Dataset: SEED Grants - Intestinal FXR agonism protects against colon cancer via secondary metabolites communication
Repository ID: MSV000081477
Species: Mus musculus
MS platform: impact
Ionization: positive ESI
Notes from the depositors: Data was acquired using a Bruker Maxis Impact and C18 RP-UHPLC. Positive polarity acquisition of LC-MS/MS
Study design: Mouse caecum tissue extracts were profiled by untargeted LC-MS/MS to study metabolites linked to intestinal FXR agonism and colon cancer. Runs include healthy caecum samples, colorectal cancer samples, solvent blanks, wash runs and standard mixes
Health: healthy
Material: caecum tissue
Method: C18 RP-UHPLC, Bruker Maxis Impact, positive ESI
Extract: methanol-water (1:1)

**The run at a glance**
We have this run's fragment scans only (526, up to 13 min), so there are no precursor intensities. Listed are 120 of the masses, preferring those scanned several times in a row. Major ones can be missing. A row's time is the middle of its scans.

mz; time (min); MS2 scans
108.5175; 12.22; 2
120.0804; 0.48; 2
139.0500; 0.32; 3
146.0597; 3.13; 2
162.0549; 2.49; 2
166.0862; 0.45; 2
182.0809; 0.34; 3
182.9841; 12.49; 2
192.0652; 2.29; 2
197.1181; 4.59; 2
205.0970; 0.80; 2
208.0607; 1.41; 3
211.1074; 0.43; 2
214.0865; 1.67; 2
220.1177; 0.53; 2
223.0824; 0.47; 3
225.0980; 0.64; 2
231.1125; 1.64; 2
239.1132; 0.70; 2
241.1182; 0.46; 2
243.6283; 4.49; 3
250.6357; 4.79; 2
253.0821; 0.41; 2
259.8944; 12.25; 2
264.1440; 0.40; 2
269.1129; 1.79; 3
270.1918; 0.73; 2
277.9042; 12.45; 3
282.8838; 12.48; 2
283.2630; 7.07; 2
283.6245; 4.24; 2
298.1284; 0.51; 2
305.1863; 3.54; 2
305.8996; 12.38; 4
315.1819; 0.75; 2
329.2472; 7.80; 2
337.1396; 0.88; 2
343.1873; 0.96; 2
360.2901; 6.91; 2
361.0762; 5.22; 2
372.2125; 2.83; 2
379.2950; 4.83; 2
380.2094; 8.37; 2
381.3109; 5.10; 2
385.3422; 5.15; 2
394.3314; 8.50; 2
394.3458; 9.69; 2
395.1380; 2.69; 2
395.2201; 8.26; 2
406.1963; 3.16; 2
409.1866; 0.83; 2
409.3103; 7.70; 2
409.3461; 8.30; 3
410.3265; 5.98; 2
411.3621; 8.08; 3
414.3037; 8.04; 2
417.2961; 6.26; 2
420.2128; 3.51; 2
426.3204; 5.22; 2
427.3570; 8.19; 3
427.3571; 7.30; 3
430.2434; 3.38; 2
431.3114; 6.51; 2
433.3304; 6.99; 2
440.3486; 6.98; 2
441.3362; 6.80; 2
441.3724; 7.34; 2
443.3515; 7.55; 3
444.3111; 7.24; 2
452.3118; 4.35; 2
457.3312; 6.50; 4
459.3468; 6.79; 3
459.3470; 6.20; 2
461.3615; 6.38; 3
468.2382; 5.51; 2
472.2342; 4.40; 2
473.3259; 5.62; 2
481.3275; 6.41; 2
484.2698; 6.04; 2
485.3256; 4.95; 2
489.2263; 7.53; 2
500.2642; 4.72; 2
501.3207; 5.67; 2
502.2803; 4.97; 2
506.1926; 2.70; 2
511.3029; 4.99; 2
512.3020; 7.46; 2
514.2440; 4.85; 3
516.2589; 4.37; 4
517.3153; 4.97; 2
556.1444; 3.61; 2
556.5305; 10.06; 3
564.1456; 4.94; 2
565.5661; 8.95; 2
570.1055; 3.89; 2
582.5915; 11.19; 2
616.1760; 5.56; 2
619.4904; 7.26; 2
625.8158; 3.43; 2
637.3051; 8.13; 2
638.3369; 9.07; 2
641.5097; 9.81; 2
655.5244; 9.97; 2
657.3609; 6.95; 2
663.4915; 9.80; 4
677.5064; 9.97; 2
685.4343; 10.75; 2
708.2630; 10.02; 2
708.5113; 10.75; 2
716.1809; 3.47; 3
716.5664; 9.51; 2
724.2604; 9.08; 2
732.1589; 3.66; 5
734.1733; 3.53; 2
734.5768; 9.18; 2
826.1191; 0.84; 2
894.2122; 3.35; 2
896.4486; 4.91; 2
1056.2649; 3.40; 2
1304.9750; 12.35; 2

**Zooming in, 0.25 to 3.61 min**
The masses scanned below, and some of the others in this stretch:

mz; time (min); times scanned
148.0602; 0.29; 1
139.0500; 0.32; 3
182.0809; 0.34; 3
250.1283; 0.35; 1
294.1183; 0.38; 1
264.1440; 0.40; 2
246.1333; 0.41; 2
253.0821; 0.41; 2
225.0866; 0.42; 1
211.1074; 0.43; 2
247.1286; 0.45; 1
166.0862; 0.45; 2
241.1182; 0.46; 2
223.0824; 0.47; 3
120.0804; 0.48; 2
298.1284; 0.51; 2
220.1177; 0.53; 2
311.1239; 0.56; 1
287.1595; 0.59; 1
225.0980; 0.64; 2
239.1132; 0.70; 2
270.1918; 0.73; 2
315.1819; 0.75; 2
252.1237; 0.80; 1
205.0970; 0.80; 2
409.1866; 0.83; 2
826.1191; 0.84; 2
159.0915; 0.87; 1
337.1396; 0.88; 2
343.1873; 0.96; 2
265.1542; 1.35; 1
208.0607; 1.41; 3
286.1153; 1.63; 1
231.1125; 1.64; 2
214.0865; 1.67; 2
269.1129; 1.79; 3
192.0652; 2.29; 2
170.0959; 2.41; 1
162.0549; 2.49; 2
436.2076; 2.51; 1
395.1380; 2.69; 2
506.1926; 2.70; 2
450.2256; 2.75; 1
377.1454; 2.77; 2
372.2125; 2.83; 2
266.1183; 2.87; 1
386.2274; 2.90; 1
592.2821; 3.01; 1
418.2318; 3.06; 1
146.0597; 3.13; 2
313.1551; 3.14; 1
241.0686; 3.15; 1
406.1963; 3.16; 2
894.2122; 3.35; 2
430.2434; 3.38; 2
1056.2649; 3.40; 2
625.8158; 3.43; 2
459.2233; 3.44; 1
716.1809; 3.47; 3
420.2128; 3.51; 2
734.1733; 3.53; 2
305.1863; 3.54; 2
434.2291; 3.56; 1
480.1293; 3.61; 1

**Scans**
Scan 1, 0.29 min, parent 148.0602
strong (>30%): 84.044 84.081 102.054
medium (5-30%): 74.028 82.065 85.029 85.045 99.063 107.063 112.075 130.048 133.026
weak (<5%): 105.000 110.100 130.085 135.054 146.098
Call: glutamic acid, NC(CCC(=O)O)C(=O)O; C5H9NO4, [M+H]+. No standard was run. Confidence 0.92. Class: Carboxylic acids and derivatives. This scan alone may not settle the call.
Assigned peaks: 84.044 C4H6NO+; 85.029 C4H5O2+; 102.054 C4H8NO2+
Structure candidates for C5H9NO4 [M+H]+, most likely first: glutamic acid, NC(CCC(=O)O)C(=O)O, p=0.92; none of these, p=0.08

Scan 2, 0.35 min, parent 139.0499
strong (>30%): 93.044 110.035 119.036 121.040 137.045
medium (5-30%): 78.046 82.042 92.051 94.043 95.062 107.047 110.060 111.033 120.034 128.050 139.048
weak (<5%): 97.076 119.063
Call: Composition C6H7N2O2+; not identified further. May be an in-source fragment.

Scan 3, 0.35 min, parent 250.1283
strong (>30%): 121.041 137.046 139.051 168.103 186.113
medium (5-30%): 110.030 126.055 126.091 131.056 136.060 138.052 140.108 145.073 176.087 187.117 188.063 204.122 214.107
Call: Ion C10H20NO6+, likely [M+H]+ of C10H19NO6; structure open. Confidence 0.77.
Assigned peaks: 126.055 C6H8NO2+; 126.091 C7H12NO+; 136.060 C4H10NO4+; 137.046 C7H7NO2+•; 186.113 C9H16NO3+; 204.122 C9H18NO4+; 214.107 C10H16NO4+

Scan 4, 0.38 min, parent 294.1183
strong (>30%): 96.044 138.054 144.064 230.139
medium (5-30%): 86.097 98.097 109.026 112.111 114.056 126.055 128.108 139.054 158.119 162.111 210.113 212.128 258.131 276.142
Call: [M+H]+ of C11H19NO8; a weak lead is N-Acetylmuramic Acid, CC(=O)NC1C(O)OC(CO)C(O)C1OC(C)C(=O)O or something close to it.

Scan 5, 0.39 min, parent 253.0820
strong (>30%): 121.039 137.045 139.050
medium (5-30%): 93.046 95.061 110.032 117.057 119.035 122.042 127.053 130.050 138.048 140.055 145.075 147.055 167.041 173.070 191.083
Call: Precursor loses C5H8O4 to 121.039. Fragments with one fitting formula: 139.050 C6H7N2O2+, 119.035 C5H3N4+.

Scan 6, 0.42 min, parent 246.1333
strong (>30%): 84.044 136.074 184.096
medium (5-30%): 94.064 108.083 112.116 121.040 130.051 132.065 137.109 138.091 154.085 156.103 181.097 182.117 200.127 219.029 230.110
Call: Ion C11H20NO5+, likely [M+H]+ of C11H19NO5; structure open. Confidence 0.79.
Assigned peaks: 84.044 C4H6NO+; 94.064 C6H8N+; 132.065 C5H10NO3+; 138.091 C8H12NO+; 182.117 C10H16NO2+; 184.096 C9H14NO3+; 200.127 C10H18NO3+

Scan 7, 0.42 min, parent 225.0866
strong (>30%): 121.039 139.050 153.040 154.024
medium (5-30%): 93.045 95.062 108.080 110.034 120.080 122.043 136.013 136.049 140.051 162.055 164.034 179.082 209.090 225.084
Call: Ion C10H13N2O4+, likely [M+H]+ of C10H12N2O4; structure open. Confidence 0.76.
Assigned peaks: 93.045 C5H5N2+; 108.080 C7H10N+; 120.080 C8H10N+; 121.039 C6H5N2O+; 139.050 C6H7N2O2+; 162.055 C9H8NO2+; 164.034 C8H6NO3+; 179.082 C9H11N2O2+; 225.084 precursor
Structure candidates for C10H12N2O4 [M+H]+, most likely first: O=C(O)CCCOC(=O)C=Cc1c[nH]cn1 (in silico), p=0.17; none of these, p=0.83

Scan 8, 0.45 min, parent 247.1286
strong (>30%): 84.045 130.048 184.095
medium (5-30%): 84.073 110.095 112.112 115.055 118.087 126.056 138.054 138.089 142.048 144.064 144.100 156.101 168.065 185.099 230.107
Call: Composition C10H19N2O5+; not identified further. Much of the strong signal is not assigned to this ion.

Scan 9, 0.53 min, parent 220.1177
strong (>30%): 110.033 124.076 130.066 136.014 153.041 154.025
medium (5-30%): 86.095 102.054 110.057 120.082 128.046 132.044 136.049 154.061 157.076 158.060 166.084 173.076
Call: Ion formula probably C9H18NO5+.

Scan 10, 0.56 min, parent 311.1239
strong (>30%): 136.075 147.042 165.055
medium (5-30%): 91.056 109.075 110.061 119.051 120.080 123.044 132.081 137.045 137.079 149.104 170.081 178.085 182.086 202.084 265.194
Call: [M+H]+ of C14H18N2O6; a weak lead is Glutamyltyrosine, NC(CCC(=O)NC(Cc1ccc(O)cc1)C(=O)O)C(=O)O or something close to it. Confidence 0.65. Class: Carboxylic acids and derivatives.
Assigned peaks: 110.061 C6H8NO+; 120.080 C8H10N+; 123.044 C7H7O2+; 132.081 C9H10N+; 136.075 C8H10NO+; 165.055 C9H9O3+; 170.081 C8H12NO3+
Structure candidates for C14H18N2O6 [M+H]+, most likely first: Glutamyltyrosine, NC(CCC(=O)NC(Cc1ccc(O)cc1)C(=O)O)C(=O)O, p=0.47; alpha-Glutamyl-Tyrosine, NC(CCC(=O)O)C(=O)NC(Cc1ccc(O)cc1)C(=O)O, p=0.03; tyrosylglutamic acid, NC(Cc1ccc(O)cc1)C(=O)NC(CCC(=O)O)C(=O)O, p=0.03; none of these, p=0.47

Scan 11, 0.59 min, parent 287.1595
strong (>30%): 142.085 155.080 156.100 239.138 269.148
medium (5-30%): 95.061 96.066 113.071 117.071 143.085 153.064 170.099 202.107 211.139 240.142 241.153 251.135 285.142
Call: Ion formula probably C13H23N2O5+. Confidence 0.54.
Assigned peaks: 95.061 C5H7N2+; 113.071 C5H9N2O+; 142.085 C7H12NO2+; 143.085 C11H11+; 155.080 C7H11N2O2+; 202.107 C9H16NO4+; 239.138 C12H19N2O3+; 269.148 C13H21N2O4+

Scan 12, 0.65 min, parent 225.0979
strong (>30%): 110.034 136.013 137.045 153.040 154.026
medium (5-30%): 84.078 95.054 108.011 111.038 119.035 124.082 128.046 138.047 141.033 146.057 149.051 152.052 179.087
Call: Ion C9H13N4O3+, likely [M+H]+ of C9H12N4O3; structure open. This scan alone may not settle the call. Confidence 0.84.
Assigned peaks: 110.034 C4H4N3O+; 119.035 C5H3N4+; 137.045 C5H5N4O+; 153.040 C5H5N4O2+

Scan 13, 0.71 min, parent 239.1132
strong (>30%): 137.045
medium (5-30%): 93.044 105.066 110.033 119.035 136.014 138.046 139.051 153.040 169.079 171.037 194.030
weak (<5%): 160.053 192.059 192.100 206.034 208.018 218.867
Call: Ion formula probably C10H15N4O3+. Confidence 0.77.
Assigned peaks: 93.044 C5H5N2+; 105.066 C3H9N2O2+; 119.035 C5H3N4+; 137.045 C5H5N4O+; 153.040 C5H5N4O2+

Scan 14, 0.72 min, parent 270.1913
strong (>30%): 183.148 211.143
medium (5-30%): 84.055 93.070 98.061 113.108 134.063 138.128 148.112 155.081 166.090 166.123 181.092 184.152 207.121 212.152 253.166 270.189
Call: Ion C12H24N5O2+, likely [M+H]+ of C12H23N5O2; structure open. This scan alone may not settle the call. Confidence 0.70.
Assigned peaks: 84.055 C3H6N3+; 93.070 C7H9+; 113.108 C6H13N2+; 138.128 C9H16N+; 148.112 C10H14N+; 155.081 C7H11N2O2+; 166.123 C10H16NO+; 211.143 C9H17N5O+•; 253.166 C12H21N4O2+; 270.189 precursor
Structure candidates for C12H23N5O2 [M+H]+, most likely first: cyclo(L-Leu-Arg), CC(C)CC1NC(=O)C(CCCNC(=N)N)NC1=O, p=0.25; CCC(C)C1NC(=O)C(CCCNC(=N)N)NC1=O (in silico), p=0.03; none of these, p=0.72

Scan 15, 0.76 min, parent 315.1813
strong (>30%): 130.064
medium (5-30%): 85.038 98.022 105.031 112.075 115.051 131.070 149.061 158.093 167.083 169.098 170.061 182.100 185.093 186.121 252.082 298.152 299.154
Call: Ion formula probably C17H23N4O2+. Confidence 0.56.
Assigned peaks: 105.031 C5H3N3+•; 112.075 C6H10NO+; 115.051 C4H7N2O2+; 130.064 C9H8N+

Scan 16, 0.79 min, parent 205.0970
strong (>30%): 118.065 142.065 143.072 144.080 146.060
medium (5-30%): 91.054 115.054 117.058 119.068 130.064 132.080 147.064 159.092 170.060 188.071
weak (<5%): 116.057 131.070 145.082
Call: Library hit: Tryptophan; C11H12N2O2; [M+H]+; NC(Cc1c[nH]c2ccccc12)C(=O)O.
Assigned peaks: 91.054 C7H7+; 115.054 C9H7+; 117.058 C8H7N+•; 118.065 C8H8N+ (piece *c1c[nH]c2ccccc12); 130.064 C9H8N+ indolylmethyl (quinolinium); 132.080 C9H10N+ (piece *Cc1c[nH]c2ccccc12); 142.065 C10H8N+; 143.072 C10H9N+•; 144.080 C10H10N+; 146.060 C9H8NO+; 159.092 C10H11N2+ tryptophan immonium; 170.060 C11H8NO+; 188.071 C11H10NO2+

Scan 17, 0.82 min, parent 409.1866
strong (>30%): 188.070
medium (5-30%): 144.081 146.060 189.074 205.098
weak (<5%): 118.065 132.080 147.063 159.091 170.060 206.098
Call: Composition C22H25N4O4+; not identified further. Confidence 0.99. Class: Indoles and derivatives.
Assigned peaks: 144.081 C10H10N+; 146.060 C9H8NO+; 159.091 C10H11N2+; 188.070 C11H10NO2+

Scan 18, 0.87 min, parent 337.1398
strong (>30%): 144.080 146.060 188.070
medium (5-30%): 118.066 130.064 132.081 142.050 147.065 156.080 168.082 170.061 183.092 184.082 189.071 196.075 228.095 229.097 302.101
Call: Ion C16H21N2O6+, likely [M+H]+ of C16H20N2O6; structure open. Confidence 0.96.
Assigned peaks: 118.066 C8H8N+; 130.064 C9H8N+; 132.081 C9H10N+; 142.050 C6H8NO3+; 144.080 C10H10N+; 146.060 C9H8NO+; 156.080 C11H10N+; 183.092 C12H11N2+; 184.082 C5H14NO6+; 188.070 C11H10NO2+; 196.075 C13H10NO+; 229.097 C13H13N2O2+; 302.101 C16H16NO5+
Structure candidates for C16H20N2O6 [M+H]+, most likely first: NC(Cc1cn(C2OCC(O)C(O)C2O)c2ccccc12)C(=O)O, p=0.11; NC(Cc1cn(C2OC(CO)C(O)C2O)c2ccccc12)C(=O)O (in silico), p=0.09; O=C(O)C1Cc2c([nH]c3ccccc23)C(C(O)C(O)C(O)CO)N1, p=0.08; NC(Cc1c(C2OCC(O)C(O)C2O)[nH]c2ccccc12)C(=O)O, p=0.07; none of these, p=0.65

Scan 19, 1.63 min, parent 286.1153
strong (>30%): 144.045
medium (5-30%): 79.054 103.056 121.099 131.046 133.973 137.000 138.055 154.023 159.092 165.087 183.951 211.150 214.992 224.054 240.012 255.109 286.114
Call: Fragments with one fitting formula: 159.092 C10H11N2+, 138.055 C7H8NO2+, 79.054 C6H7+.

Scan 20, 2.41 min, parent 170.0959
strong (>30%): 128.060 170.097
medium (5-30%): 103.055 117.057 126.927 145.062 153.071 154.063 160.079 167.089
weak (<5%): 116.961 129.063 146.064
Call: Ion formula probably C12H12N+.

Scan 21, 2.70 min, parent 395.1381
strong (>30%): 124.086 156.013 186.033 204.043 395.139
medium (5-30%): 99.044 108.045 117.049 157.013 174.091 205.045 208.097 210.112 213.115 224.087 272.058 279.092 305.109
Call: Ion C17H23N4O5S+, likely [M+H]+ of C17H22N4O5S; structure open. Confidence 0.91. Class: Benzene and substituted derivatives.
Assigned peaks: 99.044 C5H7O2+; 108.045 C6H6NO+; 157.013 C6H5O5+; 174.091 C11H12NO+; 204.043 C6H10N3O3S+; 208.097 C11H14NO3+; 210.112 C11H16NO3+; 213.115 C14H15NO+•; 224.087 C12H16O2S+•; 272.058 C11H14NO5S+; 279.092 C14H17NO3S+•; 395.139 precursor
Structure candidates for C17H22N4O5S [M+H]+, most likely first: Cc1cc(C)nc(NS(=O)(=O)c2ccc(NC3CC(O)C(CO)O3)cc2)n1 (in silico), p=0.17; none of these, p=0.83

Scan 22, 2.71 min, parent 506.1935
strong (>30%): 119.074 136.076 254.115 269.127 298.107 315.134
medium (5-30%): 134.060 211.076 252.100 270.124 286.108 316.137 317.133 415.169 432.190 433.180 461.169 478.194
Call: Ion C27H28N3O7+, likely [M+H]+ of C27H27N3O7; structure open. Confidence 0.94. Class: Carboxylic acids and derivatives.
Assigned peaks: 134.060 C8H8NO+; 136.076 C8H10NO+; 211.076 C14H11O2+; 252.100 C16H14NO2+; 254.115 C13H18O5+•; 269.127 C16H17N2O2+; 270.124 C17H18O3+•; 298.107 C17H16NO4+; 432.190 C25H26N3O4+; 461.169 C26H25N2O6+
Structure candidates for C27H27N3O7 [M+H]+, most likely first: NC1Cc2ccc(O)c(c2)Oc2ccc(cc2)CC(C(=O)O)NC(=O)C(Cc2ccc(O)cc2)NC1=O (in silico), p=0.14; NC1Cc2ccc(cc2)Oc2cc(ccc2O)CC(C(=O)O)N=C(O)C(Cc2ccc(O)cc2)N=C1O (in silico), p=0.03; none of these, p=0.83

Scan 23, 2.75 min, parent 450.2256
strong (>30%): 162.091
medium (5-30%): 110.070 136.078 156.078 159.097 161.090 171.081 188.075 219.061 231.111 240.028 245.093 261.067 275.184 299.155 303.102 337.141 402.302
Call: No confident match or formula.

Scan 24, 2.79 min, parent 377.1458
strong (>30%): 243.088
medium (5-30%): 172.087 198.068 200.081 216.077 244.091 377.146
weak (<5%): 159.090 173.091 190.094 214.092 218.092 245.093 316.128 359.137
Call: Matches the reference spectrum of Riboflavin. Formula C17H20N4O6, ion [M+H]+, structure Cc1cc2nc3c(=O)[nH]c(=O)nc-3n(CC(O)C(O)C(O)CO)c2cc1C.
Assigned peaks: 172.087 C10H10N3+; 200.081 C11H10N3O+; 243.088 C12H11N4O2+ (piece *n1c2nc(=O)[nH]c(=O)c-2nc2cc(C)c(C)cc21); 316.128 C16H18N3O4+; 377.146 precursor

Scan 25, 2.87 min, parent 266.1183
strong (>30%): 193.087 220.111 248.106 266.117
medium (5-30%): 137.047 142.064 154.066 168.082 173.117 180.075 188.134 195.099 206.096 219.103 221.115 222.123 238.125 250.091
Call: Precursor loses C2H4O2 to 206.096. Fragments with one fitting formula: 173.117 C9H17O3+.

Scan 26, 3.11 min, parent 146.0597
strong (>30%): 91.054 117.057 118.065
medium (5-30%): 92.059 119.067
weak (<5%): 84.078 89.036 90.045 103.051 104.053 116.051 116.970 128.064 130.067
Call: Composition C9H8NO+; not identified further. Confidence 1.00.
Assigned peaks: 91.054 C7H7+; 117.057 C8H7N+•; 118.065 C8H8N+

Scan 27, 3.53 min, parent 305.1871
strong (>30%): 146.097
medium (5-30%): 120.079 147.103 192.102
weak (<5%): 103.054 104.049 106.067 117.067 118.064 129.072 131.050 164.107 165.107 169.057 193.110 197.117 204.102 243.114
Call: Ion C17H25N2O3+, likely [M+H]+ of C17H24N2O3; structure open. Confidence 0.91.
Assigned peaks: 146.097 C10H12N+; 192.102 C11H14NO2+
Structure candidates for C17H24N2O3 [M+H]+, most likely first: CC(NC(Cc1ccccc1)C(=O)O)C(=O)NC1CCCC1 (in silico), p=0.18; none of these, p=0.82

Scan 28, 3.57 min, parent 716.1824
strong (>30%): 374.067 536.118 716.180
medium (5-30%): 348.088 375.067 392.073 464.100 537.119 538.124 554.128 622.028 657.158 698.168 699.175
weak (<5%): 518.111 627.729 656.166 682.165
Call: Formula only (level 4): C36H23F2N9O6, [M+H]+.
Assigned peaks: 554.128 C30H14F2N9O+; 698.168 C36H22F2N9O5+; 716.180 precursor

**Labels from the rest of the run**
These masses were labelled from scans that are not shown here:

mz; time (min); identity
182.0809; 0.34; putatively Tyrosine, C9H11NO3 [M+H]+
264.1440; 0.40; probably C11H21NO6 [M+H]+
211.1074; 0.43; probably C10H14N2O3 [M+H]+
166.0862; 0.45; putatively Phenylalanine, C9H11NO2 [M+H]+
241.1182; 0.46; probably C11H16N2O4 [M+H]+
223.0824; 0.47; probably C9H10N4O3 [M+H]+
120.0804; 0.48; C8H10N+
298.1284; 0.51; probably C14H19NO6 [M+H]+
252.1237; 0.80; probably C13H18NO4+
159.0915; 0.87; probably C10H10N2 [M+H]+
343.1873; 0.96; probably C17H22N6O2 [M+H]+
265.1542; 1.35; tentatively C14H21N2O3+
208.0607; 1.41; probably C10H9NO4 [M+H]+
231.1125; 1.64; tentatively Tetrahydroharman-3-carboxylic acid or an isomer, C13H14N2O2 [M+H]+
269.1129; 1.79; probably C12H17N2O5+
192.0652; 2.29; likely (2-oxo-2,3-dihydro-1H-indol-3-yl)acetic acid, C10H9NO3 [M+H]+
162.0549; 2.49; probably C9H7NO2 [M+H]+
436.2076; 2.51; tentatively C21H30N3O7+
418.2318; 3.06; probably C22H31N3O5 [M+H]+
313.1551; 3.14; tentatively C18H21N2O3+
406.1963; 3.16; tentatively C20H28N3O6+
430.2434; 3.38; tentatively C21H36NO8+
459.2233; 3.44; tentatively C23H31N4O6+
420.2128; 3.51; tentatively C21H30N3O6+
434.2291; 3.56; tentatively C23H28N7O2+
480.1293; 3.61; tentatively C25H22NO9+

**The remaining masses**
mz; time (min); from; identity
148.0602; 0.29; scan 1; likely glutamic acid, C5H9NO4 [M+H]+
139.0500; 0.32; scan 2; probably C6H7N2O2+
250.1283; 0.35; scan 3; probably C10H19NO6 [M+H]+
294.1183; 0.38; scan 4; tentatively N-Acetylmuramic Acid or an isomer, C11H19NO8 [M+H]+
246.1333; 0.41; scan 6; probably C11H19NO5 [M+H]+
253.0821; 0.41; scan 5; unassigned
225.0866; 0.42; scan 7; probably C10H12N2O4 [M+H]+
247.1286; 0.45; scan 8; probably C10H19N2O5+ (the spectrum may be mixed)
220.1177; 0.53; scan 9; tentatively C9H18NO5+
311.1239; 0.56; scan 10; tentatively Glutamyltyrosine or an isomer, C14H18N2O6 [M+H]+
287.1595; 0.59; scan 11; tentatively C13H23N2O5+
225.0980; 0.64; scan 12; probably C9H12N4O3 [M+H]+
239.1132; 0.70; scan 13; tentatively C10H15N4O3+
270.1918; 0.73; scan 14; probably C12H23N5O2 [M+H]+
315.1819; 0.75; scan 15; tentatively C17H23N4O2+
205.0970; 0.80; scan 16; putatively Tryptophan, C11H12N2O2 [M+H]+
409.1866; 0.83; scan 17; C22H25N4O4+
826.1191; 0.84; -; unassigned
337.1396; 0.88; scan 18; probably C16H20N2O6 [M+H]+
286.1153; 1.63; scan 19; unassigned
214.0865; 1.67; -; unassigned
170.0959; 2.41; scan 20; tentatively C12H12N+
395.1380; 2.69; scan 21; probably C17H22N4O5S [M+H]+
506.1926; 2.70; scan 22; probably C27H27N3O7 [M+H]+
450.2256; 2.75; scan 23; unassigned
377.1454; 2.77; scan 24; putatively Riboflavin, C17H20N4O6 [M+H]+
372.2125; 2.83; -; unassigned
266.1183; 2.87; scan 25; unassigned
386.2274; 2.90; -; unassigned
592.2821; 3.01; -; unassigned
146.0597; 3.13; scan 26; C9H8NO+
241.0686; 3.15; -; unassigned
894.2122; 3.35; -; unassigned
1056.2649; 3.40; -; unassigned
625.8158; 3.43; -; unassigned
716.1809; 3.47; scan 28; probably C36H23F2N9O6 [M+H]+
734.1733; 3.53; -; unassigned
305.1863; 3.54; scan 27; probably C17H24N2O3 [M+H]+